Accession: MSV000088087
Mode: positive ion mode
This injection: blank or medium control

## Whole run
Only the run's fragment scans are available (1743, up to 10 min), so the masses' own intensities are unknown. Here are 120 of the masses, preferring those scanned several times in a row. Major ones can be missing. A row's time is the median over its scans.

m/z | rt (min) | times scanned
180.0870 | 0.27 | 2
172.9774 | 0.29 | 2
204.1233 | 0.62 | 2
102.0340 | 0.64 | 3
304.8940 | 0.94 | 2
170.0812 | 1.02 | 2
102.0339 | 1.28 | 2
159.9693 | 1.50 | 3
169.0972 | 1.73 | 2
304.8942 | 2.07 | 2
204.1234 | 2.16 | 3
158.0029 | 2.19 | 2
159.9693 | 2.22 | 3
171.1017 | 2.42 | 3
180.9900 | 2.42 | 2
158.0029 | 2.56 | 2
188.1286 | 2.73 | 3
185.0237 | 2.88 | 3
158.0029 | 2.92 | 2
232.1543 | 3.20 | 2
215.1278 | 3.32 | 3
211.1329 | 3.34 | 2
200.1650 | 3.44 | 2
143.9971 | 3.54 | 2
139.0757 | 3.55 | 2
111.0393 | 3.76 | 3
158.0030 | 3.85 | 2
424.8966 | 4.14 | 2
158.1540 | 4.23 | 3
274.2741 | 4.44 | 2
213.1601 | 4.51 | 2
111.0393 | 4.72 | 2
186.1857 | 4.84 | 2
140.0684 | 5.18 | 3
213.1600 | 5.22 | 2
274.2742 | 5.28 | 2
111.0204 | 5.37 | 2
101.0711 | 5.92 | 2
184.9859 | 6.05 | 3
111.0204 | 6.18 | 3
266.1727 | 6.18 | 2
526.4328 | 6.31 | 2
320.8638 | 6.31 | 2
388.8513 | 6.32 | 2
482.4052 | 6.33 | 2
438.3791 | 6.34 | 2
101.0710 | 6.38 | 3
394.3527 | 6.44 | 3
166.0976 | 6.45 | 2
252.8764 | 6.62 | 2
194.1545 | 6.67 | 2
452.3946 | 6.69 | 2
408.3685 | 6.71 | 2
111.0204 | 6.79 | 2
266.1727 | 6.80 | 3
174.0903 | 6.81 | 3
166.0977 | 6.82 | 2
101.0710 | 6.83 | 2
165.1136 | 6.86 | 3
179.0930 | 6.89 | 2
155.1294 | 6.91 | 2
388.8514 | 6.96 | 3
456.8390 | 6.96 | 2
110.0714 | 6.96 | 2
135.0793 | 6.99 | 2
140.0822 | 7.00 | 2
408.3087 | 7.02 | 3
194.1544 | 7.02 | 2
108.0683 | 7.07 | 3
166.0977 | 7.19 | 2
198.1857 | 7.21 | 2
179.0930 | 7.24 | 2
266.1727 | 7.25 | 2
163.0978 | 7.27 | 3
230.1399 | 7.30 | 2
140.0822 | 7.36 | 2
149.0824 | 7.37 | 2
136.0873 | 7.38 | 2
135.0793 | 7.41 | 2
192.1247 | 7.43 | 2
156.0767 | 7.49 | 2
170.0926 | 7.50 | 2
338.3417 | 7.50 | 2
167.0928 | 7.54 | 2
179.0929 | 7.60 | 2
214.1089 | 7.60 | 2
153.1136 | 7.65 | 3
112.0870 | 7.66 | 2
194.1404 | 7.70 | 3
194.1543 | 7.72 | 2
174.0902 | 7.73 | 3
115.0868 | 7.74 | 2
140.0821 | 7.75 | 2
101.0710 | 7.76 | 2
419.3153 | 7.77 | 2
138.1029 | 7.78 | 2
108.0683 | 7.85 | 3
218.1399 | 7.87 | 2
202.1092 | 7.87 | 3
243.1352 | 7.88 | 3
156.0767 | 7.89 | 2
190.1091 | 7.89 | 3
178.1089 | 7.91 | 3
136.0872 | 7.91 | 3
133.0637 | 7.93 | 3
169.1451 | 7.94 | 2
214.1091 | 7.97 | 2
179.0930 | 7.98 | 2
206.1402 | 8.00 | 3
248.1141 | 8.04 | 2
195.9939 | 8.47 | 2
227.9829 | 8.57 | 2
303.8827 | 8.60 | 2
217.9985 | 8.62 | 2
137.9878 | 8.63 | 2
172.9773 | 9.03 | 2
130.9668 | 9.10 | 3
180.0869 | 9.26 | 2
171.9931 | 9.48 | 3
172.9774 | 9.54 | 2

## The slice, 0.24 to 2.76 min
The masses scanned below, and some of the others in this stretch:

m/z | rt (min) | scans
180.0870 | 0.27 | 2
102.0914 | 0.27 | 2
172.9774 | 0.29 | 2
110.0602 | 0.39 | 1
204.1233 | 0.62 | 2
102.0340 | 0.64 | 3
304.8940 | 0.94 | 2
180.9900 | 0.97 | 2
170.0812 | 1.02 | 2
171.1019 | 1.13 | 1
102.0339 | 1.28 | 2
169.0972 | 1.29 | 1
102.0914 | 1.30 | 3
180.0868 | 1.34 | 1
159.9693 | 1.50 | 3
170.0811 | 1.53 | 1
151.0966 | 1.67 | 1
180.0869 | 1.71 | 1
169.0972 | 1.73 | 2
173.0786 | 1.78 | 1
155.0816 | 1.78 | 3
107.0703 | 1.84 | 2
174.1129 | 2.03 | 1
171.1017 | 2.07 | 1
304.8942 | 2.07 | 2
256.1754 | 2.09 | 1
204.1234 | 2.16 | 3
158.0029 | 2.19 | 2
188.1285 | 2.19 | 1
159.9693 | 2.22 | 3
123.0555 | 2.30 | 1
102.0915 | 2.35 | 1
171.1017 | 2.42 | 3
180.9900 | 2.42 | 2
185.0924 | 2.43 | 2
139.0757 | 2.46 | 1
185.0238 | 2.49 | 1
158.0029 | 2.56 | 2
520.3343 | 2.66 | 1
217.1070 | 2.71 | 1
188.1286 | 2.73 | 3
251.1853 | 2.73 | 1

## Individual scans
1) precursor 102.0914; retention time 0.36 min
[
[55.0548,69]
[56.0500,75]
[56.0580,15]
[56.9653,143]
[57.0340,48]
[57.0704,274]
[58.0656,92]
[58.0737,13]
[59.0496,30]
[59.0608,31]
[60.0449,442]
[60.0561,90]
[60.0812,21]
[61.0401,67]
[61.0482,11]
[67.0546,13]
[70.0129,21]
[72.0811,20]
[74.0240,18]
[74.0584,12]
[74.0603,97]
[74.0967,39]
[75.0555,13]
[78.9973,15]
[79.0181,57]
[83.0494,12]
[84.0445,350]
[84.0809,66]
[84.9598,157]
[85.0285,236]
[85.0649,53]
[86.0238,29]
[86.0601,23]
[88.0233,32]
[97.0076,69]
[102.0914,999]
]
Ion formula C5H12NO+; adduct and structure open.
Peak formulas, by exact mass:
55.0548: C4H7+
56.0500: C3H6N+
57.0340: C3H5O+
57.0704: C4H9+
58.0656: C3H8N+
59.0496: C3H7O+
60.0449: C2H6NO+
60.0812: C3H10N+
72.0811: C4H10N+
74.0603: C3H8NO+
74.0967: C4H12N+
84.0809: C5H10N+
85.0649: C5H9O+
86.0601: C4H8NO+
102.0914: C5H12NO+ precursor

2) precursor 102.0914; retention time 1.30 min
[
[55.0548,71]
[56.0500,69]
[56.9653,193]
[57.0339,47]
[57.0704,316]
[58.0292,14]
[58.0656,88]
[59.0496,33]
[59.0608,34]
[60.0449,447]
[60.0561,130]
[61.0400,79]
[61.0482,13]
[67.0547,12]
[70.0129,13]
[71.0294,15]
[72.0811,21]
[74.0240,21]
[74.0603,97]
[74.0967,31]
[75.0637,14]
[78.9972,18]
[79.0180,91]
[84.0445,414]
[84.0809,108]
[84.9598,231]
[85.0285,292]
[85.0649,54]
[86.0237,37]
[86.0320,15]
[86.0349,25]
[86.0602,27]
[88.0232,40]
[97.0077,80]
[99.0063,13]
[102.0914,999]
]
Ion formula C5H12NO+; adduct and structure open.
Peak formulas, by exact mass:
55.0548: C4H7+
56.0500: C3H6N+
57.0339: C3H5O+
57.0704: C4H9+
58.0656: C3H8N+
59.0496: C3H7O+
60.0449: C2H6NO+
72.0811: C4H10N+
74.0603: C3H8NO+
74.0967: C4H12N+
84.0809: C5H10N+
85.0649: C5H9O+
86.0602: C4H8NO+
102.0914: C5H12NO+ precursor

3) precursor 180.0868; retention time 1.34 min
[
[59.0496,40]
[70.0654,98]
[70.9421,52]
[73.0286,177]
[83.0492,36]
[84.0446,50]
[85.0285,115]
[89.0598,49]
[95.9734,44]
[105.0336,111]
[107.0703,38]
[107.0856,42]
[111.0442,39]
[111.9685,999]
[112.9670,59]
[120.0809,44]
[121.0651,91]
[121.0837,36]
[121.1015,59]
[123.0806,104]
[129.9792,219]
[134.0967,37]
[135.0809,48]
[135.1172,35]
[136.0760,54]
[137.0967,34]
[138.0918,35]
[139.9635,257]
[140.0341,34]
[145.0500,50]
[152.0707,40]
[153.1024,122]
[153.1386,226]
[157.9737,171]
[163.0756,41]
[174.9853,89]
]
C6H14NO5+; most likely C6H10O5 as [M+NH4]+. No structure assigned. Some main peaks are unassigned, so the spectrum may be mixed.

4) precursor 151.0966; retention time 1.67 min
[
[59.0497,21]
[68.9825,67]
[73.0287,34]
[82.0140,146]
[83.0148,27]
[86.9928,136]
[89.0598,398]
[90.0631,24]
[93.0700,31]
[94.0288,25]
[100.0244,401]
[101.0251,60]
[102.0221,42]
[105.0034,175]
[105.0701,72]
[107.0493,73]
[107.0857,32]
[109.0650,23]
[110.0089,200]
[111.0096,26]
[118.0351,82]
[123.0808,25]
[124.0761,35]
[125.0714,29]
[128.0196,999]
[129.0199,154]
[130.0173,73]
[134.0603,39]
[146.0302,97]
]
Ion formula C6H15O4+; adduct and structure open. Some main peaks are unassigned, so the spectrum may be mixed.

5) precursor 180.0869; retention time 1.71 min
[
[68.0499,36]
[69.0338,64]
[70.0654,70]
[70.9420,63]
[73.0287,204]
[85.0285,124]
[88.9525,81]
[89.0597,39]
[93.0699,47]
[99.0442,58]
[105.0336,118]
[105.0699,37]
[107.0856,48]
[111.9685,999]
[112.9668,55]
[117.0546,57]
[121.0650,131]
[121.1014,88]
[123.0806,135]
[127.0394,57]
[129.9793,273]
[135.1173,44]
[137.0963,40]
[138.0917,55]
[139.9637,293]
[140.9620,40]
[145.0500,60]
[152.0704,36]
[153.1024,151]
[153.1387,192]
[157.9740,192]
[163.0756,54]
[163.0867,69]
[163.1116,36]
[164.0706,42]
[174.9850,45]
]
C6H14NO5+; most likely C6H10O5 as [M+NH4]+. No structure assigned. Some main peaks are unassigned, so the spectrum may be mixed.

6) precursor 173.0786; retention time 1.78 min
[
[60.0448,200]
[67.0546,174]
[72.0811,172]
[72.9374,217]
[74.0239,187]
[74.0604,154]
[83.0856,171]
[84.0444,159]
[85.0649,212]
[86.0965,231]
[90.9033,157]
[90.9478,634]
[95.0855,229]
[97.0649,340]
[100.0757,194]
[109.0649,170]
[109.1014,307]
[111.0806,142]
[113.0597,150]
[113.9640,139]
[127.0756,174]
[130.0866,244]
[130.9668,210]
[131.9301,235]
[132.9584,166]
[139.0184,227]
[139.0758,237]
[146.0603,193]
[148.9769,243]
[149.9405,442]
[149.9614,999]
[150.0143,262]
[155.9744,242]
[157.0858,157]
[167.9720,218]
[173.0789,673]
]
Small ions: 100.0757 C5H10NO+.

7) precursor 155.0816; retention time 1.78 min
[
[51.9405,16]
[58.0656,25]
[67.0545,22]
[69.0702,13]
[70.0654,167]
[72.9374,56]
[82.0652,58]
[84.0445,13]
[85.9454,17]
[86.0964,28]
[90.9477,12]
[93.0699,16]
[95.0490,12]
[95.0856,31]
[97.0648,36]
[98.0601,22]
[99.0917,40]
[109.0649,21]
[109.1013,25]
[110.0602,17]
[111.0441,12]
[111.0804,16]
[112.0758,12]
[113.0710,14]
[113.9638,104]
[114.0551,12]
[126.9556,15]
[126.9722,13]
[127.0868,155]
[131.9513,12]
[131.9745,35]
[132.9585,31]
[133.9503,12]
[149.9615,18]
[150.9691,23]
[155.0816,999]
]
Ion formula C7H11N2O2+; adduct and structure open.
Peak formulas, by exact mass:
58.0656: C3H8N+
67.0545: C5H7+
69.0702: C5H9+
70.0654: C4H8N+
82.0652: C5H8N+
84.0445: C4H6NO+
95.0490: C6H7O+
97.0648: C6H9O+
98.0601: C5H8NO+
99.0917: C5H11N2+
110.0602: C6H8NO+
111.0441: C6H7O2+
112.0758: C6H10NO+
113.0710: C5H9N2O+
114.0551: C5H8NO2+
127.0868: C6H11N2O+
155.0816: C7H11N2O2+ precursor
Possible structures for C7H10N2O2 [M+H]+ (probability):
Cyclo-prolylglycine, O=C1NCC(=O)N2CCCC12 (0.25)
3-propylidenepiperazine-2,5-dione, CCC=C1NC(=O)CNC1=O (0.08)
3-propan-2-ylidenepiperazine-2,5-dione, CC(C)=C1NC(=O)CNC1=O (0.07)
something else (0.60)

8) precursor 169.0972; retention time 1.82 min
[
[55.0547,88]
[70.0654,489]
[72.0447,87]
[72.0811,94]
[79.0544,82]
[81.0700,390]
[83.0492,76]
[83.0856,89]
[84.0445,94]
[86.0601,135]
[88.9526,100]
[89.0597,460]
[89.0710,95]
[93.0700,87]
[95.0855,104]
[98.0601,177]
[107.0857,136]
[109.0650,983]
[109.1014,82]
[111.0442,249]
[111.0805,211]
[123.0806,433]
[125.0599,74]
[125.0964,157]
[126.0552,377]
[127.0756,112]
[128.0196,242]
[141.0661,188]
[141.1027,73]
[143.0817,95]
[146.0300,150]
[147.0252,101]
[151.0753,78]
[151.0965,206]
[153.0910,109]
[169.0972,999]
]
Ion formula C8H13N2O2+; adduct and structure open.
Peak formulas, by exact mass:
55.0547: C4H7+
70.0654: C4H8N+
72.0447: C3H6NO+
72.0811: C4H10N+
79.0544: C6H7+
81.0700: C6H9+
83.0492: C5H7O+
83.0856: C6H11+
84.0445: C4H6NO+
86.0601: C4H8NO+
89.0710: C3H9N2O+
93.0700: C7H9+
95.0855: C7H11+
98.0601: C5H8NO+
109.0650: C7H9O+
111.0442: C6H7O2+
111.0805: C7H11O+
125.0599: C7H9O2+
126.0552: C6H8NO2+
127.0756: C7H11O2+
141.0661: C6H9N2O2+
141.1027: C7H13N2O+
143.0817: C6H11N2O2+
169.0972: C8H13N2O2+ precursor

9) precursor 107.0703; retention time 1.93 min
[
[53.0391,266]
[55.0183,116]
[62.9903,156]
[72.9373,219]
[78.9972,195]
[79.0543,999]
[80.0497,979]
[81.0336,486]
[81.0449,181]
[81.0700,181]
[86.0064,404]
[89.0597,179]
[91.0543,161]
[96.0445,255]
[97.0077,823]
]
C4H11O3+; most likely C4H10O3 as [M+H]+. No structure assigned. Some main peaks are unassigned, so the spectrum may be mixed.

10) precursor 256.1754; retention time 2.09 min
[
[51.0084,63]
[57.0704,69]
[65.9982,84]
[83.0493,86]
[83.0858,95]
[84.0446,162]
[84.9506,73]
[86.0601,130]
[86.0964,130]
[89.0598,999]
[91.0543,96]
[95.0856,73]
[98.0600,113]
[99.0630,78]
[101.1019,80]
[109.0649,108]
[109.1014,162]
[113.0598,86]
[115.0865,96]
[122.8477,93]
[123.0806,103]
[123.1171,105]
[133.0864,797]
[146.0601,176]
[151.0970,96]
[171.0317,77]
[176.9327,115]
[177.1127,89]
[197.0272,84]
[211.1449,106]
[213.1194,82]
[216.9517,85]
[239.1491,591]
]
Best ion formula, uncertain: C10H26NO6+.
Peak formulas, by exact mass:
57.0704: C4H9+
65.9982: C3NO+
83.0493: C5H7O+
83.0858: C6H11+
84.0446: C4H6NO+
86.0601: C4H8NO+
86.0964: C5H12N+
89.0598: C4H9O2+
91.0543: C7H7+
95.0856: C7H11+
98.0600: C5H8NO+
109.0649: C7H9O+
109.1014: C8H13+
113.0598: C6H9O2+
123.0806: C8H11O+
123.1171: C9H15+
133.0864: C6H13O3+
151.0970: C6H15O4+
177.1127: C8H17O4+
239.1491: C10H23O6+

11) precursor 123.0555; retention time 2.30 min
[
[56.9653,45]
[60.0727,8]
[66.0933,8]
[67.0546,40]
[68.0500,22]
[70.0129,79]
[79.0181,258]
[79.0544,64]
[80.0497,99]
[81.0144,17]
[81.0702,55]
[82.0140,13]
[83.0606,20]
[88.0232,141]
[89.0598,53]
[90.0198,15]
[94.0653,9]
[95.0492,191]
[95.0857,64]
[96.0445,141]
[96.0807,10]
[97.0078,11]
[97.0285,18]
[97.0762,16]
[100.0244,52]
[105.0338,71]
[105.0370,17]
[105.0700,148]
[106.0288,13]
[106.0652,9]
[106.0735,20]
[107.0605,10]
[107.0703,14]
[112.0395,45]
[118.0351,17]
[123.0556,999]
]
[M+H]+ of C6H6N2O; a weak lead is Nicotinamide, NC(=O)c1cccnc1 or something close to it.

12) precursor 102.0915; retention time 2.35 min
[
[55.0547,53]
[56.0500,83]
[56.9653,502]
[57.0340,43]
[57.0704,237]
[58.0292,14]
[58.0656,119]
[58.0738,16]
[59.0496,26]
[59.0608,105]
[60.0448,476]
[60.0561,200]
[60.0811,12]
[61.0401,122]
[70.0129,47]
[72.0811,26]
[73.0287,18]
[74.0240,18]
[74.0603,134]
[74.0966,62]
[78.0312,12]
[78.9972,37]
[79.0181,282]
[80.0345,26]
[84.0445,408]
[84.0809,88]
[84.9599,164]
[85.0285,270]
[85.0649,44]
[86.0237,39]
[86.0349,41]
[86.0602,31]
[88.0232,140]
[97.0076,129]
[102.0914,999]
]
Ion formula C5H12NO+; adduct and structure open.

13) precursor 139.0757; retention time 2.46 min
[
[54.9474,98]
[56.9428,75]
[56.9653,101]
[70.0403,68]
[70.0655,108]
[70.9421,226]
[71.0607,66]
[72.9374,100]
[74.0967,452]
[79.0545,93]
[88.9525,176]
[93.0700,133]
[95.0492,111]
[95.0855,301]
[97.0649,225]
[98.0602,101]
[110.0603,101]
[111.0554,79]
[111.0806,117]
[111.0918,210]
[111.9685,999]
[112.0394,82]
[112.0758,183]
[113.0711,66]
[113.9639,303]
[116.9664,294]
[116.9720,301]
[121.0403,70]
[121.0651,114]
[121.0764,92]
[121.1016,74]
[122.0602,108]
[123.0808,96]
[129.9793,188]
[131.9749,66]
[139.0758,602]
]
Losses from the precursor: CO to 111.0806, C2H2O to 97.0649, CO2 to 95.0855, CH2O2 to 93.0700. Small ions: 123.0808 C8H11O+, 121.0651 C8H9O+, 111.0806 C7H11O+, 111.0554 C5H7N2O+, 110.0603 C6H8NO+, 98.0602 C5H8NO+, 97.0649 C6H9O+, 95.0855 C7H11+, 95.0492 C6H7O+, 93.0700 C7H9+, 79.0545 C6H7+, 74.0967 C4H12N+, 71.0607 C3H7N2+, 70.0655 C4H8N+, 70.0403 C2H4N3+.

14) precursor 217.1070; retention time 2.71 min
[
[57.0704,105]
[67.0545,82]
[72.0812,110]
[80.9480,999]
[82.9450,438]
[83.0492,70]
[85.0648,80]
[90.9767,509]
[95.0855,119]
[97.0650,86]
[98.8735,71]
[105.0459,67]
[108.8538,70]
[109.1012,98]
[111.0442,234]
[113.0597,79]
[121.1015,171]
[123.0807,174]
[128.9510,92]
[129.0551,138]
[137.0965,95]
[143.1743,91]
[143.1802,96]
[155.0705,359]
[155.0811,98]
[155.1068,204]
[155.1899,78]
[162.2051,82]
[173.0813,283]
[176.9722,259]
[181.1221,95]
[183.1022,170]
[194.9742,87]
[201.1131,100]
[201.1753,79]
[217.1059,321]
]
Ion formula C10H17O5+; adduct and structure open. A better scan would help confirm this. Some main peaks are unassigned, so the spectrum may be mixed.

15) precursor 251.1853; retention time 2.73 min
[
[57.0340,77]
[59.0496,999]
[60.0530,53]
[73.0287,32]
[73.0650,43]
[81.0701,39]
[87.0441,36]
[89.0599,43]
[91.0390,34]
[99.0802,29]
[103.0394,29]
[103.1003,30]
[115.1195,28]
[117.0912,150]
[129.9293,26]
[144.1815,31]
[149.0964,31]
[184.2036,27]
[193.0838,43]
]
C12H27O5+; most likely C12H26O5 as [M+H]+. No structure assigned.
Peak formulas, by exact mass:
57.0340: C3H5O+
59.0496: C3H7O+
73.0650: C4H9O+
89.0599: C4H9O2+
117.0912: C6H13O2+
Possible structures for C12H26O5 [M+H]+ (probability):
Tetrapropylene glycol, CC(O)COC(C)COC(C)COC(C)CO (0.18)
CC(O)COC(C)COCC(C)OCC(C)O (0.10)
something else (0.72)

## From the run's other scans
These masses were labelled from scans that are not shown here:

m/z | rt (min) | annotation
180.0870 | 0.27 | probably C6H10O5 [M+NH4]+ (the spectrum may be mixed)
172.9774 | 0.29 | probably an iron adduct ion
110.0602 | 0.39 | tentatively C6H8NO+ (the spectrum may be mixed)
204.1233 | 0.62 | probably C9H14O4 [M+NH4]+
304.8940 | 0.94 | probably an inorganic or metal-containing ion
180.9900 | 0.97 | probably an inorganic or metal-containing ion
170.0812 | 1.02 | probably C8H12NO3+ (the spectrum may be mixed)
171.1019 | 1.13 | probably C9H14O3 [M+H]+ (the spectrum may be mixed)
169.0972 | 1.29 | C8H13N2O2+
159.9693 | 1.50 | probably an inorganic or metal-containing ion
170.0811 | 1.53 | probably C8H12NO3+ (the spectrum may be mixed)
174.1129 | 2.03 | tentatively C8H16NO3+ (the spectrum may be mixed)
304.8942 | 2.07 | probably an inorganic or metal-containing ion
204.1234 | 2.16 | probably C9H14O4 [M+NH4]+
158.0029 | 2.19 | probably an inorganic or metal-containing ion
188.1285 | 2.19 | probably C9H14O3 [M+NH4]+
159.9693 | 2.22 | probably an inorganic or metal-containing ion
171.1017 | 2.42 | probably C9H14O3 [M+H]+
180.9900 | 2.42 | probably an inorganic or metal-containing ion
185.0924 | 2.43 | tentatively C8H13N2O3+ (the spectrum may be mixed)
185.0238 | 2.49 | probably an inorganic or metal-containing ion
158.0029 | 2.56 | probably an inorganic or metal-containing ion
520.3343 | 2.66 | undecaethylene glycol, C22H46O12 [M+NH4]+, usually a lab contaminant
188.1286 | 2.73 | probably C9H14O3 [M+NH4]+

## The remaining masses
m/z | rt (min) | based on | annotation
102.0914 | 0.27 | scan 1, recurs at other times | C5H12NO+ (perhaps background, or a peak's tail)
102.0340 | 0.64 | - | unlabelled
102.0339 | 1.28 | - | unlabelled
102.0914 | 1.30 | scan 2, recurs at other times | C5H12NO+ (perhaps background, or a peak's tail)
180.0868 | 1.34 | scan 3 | probably C6H10O5 [M+NH4]+ (the spectrum may be mixed)
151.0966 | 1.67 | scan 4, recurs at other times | probably C6H15O4+ (the spectrum may be mixed) (perhaps background, or a peak's tail)
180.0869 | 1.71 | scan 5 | probably C6H10O5 [M+NH4]+ (the spectrum may be mixed)
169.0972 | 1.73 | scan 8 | C8H13N2O2+
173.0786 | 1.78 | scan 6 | unlabelled
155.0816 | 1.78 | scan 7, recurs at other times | C7H11N2O2+ (perhaps background, or a peak's tail)
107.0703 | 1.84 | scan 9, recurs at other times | probably C4H10O3 [M+H]+ (the spectrum may be mixed) (perhaps background, or a peak's tail)
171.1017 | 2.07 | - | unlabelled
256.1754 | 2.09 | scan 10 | tentatively C10H26NO6+
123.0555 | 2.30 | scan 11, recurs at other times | tentatively Nicotinamide or an isomer, C6H6N2O [M+H]+ (perhaps background, or a peak's tail)
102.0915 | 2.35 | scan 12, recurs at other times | probably C5H12NO+ (perhaps background, or a peak's tail)
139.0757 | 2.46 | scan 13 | unlabelled
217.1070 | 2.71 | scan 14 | probably C10H17O5+ (the spectrum may be mixed)
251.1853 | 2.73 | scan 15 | probably C12H26O5 [M+H]+